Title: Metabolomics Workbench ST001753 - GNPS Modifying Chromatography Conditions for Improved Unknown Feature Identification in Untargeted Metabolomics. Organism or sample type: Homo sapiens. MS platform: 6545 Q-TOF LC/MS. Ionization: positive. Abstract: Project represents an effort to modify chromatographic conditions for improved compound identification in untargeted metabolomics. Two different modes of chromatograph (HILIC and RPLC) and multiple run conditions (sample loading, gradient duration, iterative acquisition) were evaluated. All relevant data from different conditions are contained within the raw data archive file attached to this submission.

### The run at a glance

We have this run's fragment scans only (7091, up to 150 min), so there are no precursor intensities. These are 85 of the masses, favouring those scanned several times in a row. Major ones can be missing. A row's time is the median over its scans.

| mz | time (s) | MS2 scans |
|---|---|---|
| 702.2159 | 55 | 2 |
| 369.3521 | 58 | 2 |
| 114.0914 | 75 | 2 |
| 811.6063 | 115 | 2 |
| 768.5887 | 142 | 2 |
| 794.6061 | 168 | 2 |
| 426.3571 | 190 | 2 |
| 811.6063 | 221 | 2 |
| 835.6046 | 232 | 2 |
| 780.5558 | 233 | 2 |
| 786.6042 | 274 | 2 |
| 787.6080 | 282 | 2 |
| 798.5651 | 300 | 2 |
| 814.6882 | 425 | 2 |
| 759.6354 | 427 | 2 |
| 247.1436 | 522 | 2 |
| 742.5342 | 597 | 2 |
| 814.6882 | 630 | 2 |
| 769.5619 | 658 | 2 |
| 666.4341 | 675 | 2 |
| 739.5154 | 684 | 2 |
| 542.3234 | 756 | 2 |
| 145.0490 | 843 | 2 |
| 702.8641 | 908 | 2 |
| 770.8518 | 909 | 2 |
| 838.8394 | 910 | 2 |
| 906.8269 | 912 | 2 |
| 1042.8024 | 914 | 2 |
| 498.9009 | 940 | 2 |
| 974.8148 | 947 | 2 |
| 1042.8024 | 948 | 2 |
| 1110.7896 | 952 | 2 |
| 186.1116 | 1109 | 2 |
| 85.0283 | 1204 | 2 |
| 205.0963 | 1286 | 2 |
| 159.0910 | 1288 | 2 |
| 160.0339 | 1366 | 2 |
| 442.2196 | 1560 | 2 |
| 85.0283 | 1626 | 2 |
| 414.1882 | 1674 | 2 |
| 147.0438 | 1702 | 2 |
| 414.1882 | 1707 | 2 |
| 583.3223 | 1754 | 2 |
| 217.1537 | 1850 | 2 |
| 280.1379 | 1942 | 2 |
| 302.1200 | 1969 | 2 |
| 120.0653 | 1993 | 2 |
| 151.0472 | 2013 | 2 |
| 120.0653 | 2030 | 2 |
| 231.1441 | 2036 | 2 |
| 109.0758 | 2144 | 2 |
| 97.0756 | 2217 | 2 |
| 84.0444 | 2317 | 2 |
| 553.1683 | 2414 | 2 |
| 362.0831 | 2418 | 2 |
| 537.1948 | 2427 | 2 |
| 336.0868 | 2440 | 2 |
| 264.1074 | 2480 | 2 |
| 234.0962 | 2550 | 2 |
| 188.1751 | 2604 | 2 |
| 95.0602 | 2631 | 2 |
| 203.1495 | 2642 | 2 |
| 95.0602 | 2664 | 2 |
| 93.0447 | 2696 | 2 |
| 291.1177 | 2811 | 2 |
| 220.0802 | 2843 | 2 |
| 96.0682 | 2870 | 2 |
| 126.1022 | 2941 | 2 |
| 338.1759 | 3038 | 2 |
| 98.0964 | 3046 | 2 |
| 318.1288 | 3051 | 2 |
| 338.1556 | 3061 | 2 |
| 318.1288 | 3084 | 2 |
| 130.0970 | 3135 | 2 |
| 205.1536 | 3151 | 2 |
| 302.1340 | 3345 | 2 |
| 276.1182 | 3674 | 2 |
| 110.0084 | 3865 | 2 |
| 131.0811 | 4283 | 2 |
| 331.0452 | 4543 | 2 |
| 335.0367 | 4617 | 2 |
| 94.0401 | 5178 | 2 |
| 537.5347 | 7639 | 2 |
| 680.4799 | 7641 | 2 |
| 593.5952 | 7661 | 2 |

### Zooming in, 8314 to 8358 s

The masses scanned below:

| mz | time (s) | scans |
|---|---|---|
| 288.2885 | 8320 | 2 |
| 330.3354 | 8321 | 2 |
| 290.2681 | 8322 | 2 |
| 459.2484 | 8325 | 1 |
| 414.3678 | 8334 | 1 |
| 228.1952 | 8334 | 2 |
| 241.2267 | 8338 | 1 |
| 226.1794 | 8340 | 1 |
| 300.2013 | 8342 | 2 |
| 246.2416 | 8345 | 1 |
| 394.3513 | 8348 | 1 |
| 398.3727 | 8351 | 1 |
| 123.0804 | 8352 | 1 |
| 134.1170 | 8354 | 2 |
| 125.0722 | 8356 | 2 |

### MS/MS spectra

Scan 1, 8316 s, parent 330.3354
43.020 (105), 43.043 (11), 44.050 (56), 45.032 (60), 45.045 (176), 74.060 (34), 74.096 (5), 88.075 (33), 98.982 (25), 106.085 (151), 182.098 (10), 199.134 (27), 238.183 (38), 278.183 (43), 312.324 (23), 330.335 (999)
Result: Best ion formula, uncertain: C20H44NO2+.

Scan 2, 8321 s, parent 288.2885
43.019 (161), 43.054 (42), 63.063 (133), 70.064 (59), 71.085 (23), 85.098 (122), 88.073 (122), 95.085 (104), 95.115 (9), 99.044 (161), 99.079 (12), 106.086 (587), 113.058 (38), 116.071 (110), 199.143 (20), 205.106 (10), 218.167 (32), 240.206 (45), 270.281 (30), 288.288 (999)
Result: Ion C17H38NO2+, likely [M+H]+ of C17H37NO2; structure open.
Candidates for C17H34O2 [M+NH4]+, with the chance of each:
- Methyl hexadecanoate, CCCCCCCCCCCCCCCC(=O)OC 0.07
- FA 17:0, CCCCCCCCCCCCCCCCC(=O)O 0.04
- something else 0.89
Assigned peaks:
- 43.019 C2H3O+
- 43.054 C3H7+
- 95.085 C7H11+
- 106.086 C4H12NO2+
- 270.281 C17H36NO+ (loss of H2O)
- 288.288 C17H38NO2+ precursor

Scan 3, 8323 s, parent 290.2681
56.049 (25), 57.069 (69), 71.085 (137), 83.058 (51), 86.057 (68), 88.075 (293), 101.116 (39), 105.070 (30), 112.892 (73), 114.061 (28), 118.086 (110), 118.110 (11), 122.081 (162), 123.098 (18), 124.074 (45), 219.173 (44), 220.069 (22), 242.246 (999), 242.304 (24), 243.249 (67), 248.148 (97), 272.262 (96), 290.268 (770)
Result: Ion C16H36NO3+, likely [M+H]+ of C16H35NO3; structure open.
Assigned peaks:
- 57.069 C4H9+
- 71.085 C5H11+
- 88.075 C4H10NO+
- 118.086 C5H12NO2+
- 122.081 C4H12NO3+
- 242.246 C15H32NO+ (loss of CH4O2)
- 290.268 C16H36NO3+ precursor

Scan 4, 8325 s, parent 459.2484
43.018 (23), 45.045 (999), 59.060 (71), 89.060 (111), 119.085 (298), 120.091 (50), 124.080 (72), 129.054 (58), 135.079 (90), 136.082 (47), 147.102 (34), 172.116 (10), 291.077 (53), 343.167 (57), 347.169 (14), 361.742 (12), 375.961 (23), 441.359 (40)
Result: By mass alone: 89.060 C4H9O2+, 59.060 C2H7N2+.

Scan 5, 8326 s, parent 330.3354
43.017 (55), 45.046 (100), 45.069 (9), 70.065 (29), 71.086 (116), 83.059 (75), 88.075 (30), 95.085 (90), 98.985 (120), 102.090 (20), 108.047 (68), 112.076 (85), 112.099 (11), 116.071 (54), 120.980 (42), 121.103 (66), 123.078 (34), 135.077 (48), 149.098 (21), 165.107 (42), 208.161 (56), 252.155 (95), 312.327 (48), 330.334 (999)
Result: Best ion formula, uncertain: C20H44NO2+. This scan alone may not settle the call.

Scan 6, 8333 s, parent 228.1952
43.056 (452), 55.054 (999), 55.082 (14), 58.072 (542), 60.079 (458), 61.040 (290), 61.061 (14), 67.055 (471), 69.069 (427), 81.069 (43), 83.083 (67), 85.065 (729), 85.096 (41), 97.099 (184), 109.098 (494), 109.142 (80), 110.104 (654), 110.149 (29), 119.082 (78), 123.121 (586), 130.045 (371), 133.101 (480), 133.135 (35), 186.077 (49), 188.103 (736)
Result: Ion C13H26NO2+, likely [M+H]+ of C13H25NO2; structure open. Some main peaks are unassigned, so the spectrum may be mixed.

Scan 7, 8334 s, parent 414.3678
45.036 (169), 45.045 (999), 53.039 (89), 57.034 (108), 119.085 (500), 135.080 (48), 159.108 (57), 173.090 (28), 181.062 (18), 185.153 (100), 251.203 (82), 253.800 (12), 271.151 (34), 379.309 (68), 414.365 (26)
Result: Candidate ion formulas, none certain: C23H48N3O3+, score 0.54. The first would be C23H47N3O3 as [M+H]+. Assuming C23H48N3O3+: assigned product ions: 185.153 C11H21O2+, 135.080 C9H11O+, 119.085 C9H11+, 57.034 C3H5O+, 53.039 C4H5+.

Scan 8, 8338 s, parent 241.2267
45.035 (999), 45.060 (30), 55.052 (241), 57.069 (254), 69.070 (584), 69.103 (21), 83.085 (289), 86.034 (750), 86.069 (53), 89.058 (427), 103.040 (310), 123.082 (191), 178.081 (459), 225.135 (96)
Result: Best ion formula, uncertain: C14H29N2O+. Some main peaks are unassigned, so the spectrum may be mixed.

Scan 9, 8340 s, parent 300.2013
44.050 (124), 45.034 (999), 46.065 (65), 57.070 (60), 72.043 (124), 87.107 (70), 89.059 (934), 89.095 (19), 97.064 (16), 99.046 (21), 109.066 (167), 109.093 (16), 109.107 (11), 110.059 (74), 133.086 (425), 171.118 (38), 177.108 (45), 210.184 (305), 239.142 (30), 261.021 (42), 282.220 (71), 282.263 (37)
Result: [M+NH4]+ of C12H26O7, probably Hexaethylene glycol, OCCOCCOCCOCCOCCOCCO.
Candidates for C12H26O7 [M+NH4]+, with the chance of each:
- Hexaethylene glycol, OCCOCCOCCOCCOCCOCCO 0.87
- something else 0.13
Assigned peaks:
- 45.034 C2H5O+
- 57.070 C4H9+
- 89.059 C4H9O2+ from *CCOCCO
- 133.086 C6H13O3+ from *CCOCCOCCO

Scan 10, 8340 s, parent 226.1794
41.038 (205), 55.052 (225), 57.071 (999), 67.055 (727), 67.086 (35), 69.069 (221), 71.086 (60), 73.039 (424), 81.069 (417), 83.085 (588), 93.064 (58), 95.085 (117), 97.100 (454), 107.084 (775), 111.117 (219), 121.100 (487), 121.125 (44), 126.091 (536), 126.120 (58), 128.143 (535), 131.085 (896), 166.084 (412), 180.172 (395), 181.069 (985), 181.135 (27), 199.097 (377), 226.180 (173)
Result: Best ion formula, uncertain: C13H24NO2+.
Assigned peaks:
- 41.038 C3H5+
- 57.071 C4H9+
- 67.055 C5H7+
- 69.069 C5H9+
- 71.086 C5H11+
- 81.069 C6H9+
- 83.085 C6H11+
- 95.085 C7H11+
- 97.100 C7H13+
- 107.084 C8H11+
- 111.117 C8H15+
- 126.091 C7H12NO+
- 128.143 C8H18N+ (loss of C5H6O2)
- 131.085 C10H11+
- 226.180 C13H24NO2+ precursor

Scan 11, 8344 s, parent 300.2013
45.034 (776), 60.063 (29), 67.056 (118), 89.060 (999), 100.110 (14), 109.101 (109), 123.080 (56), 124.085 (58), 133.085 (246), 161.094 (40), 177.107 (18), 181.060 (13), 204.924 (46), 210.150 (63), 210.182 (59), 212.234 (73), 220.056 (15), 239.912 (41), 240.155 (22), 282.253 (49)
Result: [M+NH4]+ of C12H26O7, probably Hexaethylene glycol, OCCOCCOCCOCCOCCOCCO.
Candidates for C12H26O7 [M+NH4]+, with the chance of each:
- Hexaethylene glycol, OCCOCCOCCOCCOCCOCCO 0.88
- something else 0.12
Assigned peaks:
- 45.034 C2H5O+
- 89.060 C4H9O2+ from *CCOCCO
- 109.101 C8H13+
- 123.080 C8H11O+
- 133.085 C6H13O3+ from *CCOCCOCCO

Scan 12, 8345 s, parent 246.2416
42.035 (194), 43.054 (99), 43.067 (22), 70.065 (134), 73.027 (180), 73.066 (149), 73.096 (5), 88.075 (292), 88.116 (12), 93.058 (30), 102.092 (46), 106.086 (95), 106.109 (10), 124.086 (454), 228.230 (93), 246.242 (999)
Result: Ion formula C14H32NO2+; adduct and structure open.

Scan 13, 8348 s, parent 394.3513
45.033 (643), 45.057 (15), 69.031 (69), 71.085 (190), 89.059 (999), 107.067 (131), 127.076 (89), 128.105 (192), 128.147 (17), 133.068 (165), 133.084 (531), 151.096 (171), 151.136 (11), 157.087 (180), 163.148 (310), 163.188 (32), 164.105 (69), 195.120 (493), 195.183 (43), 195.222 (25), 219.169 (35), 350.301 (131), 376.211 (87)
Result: Best ion formula, uncertain: C21H48NO5+. The call may need more than this one scan.
Assigned peaks:
- 45.033 C2H5O+
- 71.085 C5H11+
- 127.076 C7H11O2+
- 151.096 C6H15O4+
- 157.087 C8H13O3+
- 163.148 C12H19+

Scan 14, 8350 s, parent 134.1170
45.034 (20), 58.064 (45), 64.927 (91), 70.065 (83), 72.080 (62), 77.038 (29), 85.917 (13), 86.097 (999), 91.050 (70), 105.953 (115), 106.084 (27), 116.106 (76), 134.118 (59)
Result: Ion C6H16NO2+, likely [M+H]+ of C6H15NO2; structure open.
Assigned peaks:
- 58.064 C3H8N+ (loss of C3H8O2)
- 70.065 C4H8N+
- 72.080 C4H10N+ (loss of C2H6O2)
- 86.097 C5H12N+ (loss of CH4O2)
- 116.106 C6H14NO+ (loss of H2O)
- 134.118 C6H16NO2+ precursor

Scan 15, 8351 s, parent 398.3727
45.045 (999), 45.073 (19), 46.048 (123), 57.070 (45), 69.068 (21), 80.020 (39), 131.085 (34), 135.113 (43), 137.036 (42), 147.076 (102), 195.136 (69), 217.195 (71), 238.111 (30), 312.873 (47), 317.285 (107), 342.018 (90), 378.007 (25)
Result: Candidate ion formulas, none certain: C23H48N3O2+, score 0.37.

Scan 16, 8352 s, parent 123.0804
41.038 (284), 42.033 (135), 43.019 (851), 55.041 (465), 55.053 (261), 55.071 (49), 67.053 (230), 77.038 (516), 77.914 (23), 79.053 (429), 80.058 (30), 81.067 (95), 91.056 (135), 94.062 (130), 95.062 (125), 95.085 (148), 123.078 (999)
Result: Mass differences fit CO to 95.085, C2H6O to 77.038. By mass alone: 77.038 C6H5+, 43.019 C2H3O+, 41.038 C3H5+.

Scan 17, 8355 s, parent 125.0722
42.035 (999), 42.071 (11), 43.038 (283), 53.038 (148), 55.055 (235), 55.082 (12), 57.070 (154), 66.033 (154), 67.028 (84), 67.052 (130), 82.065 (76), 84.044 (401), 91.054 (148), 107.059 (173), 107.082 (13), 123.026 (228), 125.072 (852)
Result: By mass alone: 82.065 C5H8N+, 57.070 C4H9+, 55.055 C4H7+, 42.035 C2H4N+.

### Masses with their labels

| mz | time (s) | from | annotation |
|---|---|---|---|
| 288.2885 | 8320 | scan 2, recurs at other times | probably C17H37NO2 [M+H]+ (perhaps background, or a peak's tail) |
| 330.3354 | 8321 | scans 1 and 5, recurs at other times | tentatively C20H44NO2+ (perhaps background, or a peak's tail) |
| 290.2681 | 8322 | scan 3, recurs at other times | probably C16H35NO3 [M+H]+ (perhaps background, or a peak's tail) |
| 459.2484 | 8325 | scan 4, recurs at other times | unknown (perhaps background, or a peak's tail) |
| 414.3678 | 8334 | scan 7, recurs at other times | unknown (perhaps background, or a peak's tail) |
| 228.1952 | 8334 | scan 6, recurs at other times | probably C13H25NO2 [M+H]+ (the spectrum may be mixed) (perhaps background, or a peak's tail) |
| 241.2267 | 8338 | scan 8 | tentatively C14H29N2O+ (the spectrum may be mixed) |
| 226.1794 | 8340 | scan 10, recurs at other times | tentatively C13H24NO2+ (perhaps background, or a peak's tail) |
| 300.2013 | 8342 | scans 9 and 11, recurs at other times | likely Hexaethylene glycol, C12H26O7 [M+NH4]+, usually a lab contaminant (perhaps background, or a peak's tail) |
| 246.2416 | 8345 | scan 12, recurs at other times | probably C14H32NO2+ (perhaps background, or a peak's tail) |
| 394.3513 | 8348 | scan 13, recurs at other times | tentatively C21H48NO5+ (perhaps background, or a peak's tail) |
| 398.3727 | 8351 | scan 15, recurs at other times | unknown (perhaps background, or a peak's tail) |
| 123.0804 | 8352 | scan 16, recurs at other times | unknown (perhaps background, or a peak's tail) |
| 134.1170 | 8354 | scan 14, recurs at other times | probably C6H15NO2 [M+H]+ (perhaps background, or a peak's tail) |
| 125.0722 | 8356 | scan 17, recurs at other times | unknown (perhaps background, or a peak's tail) |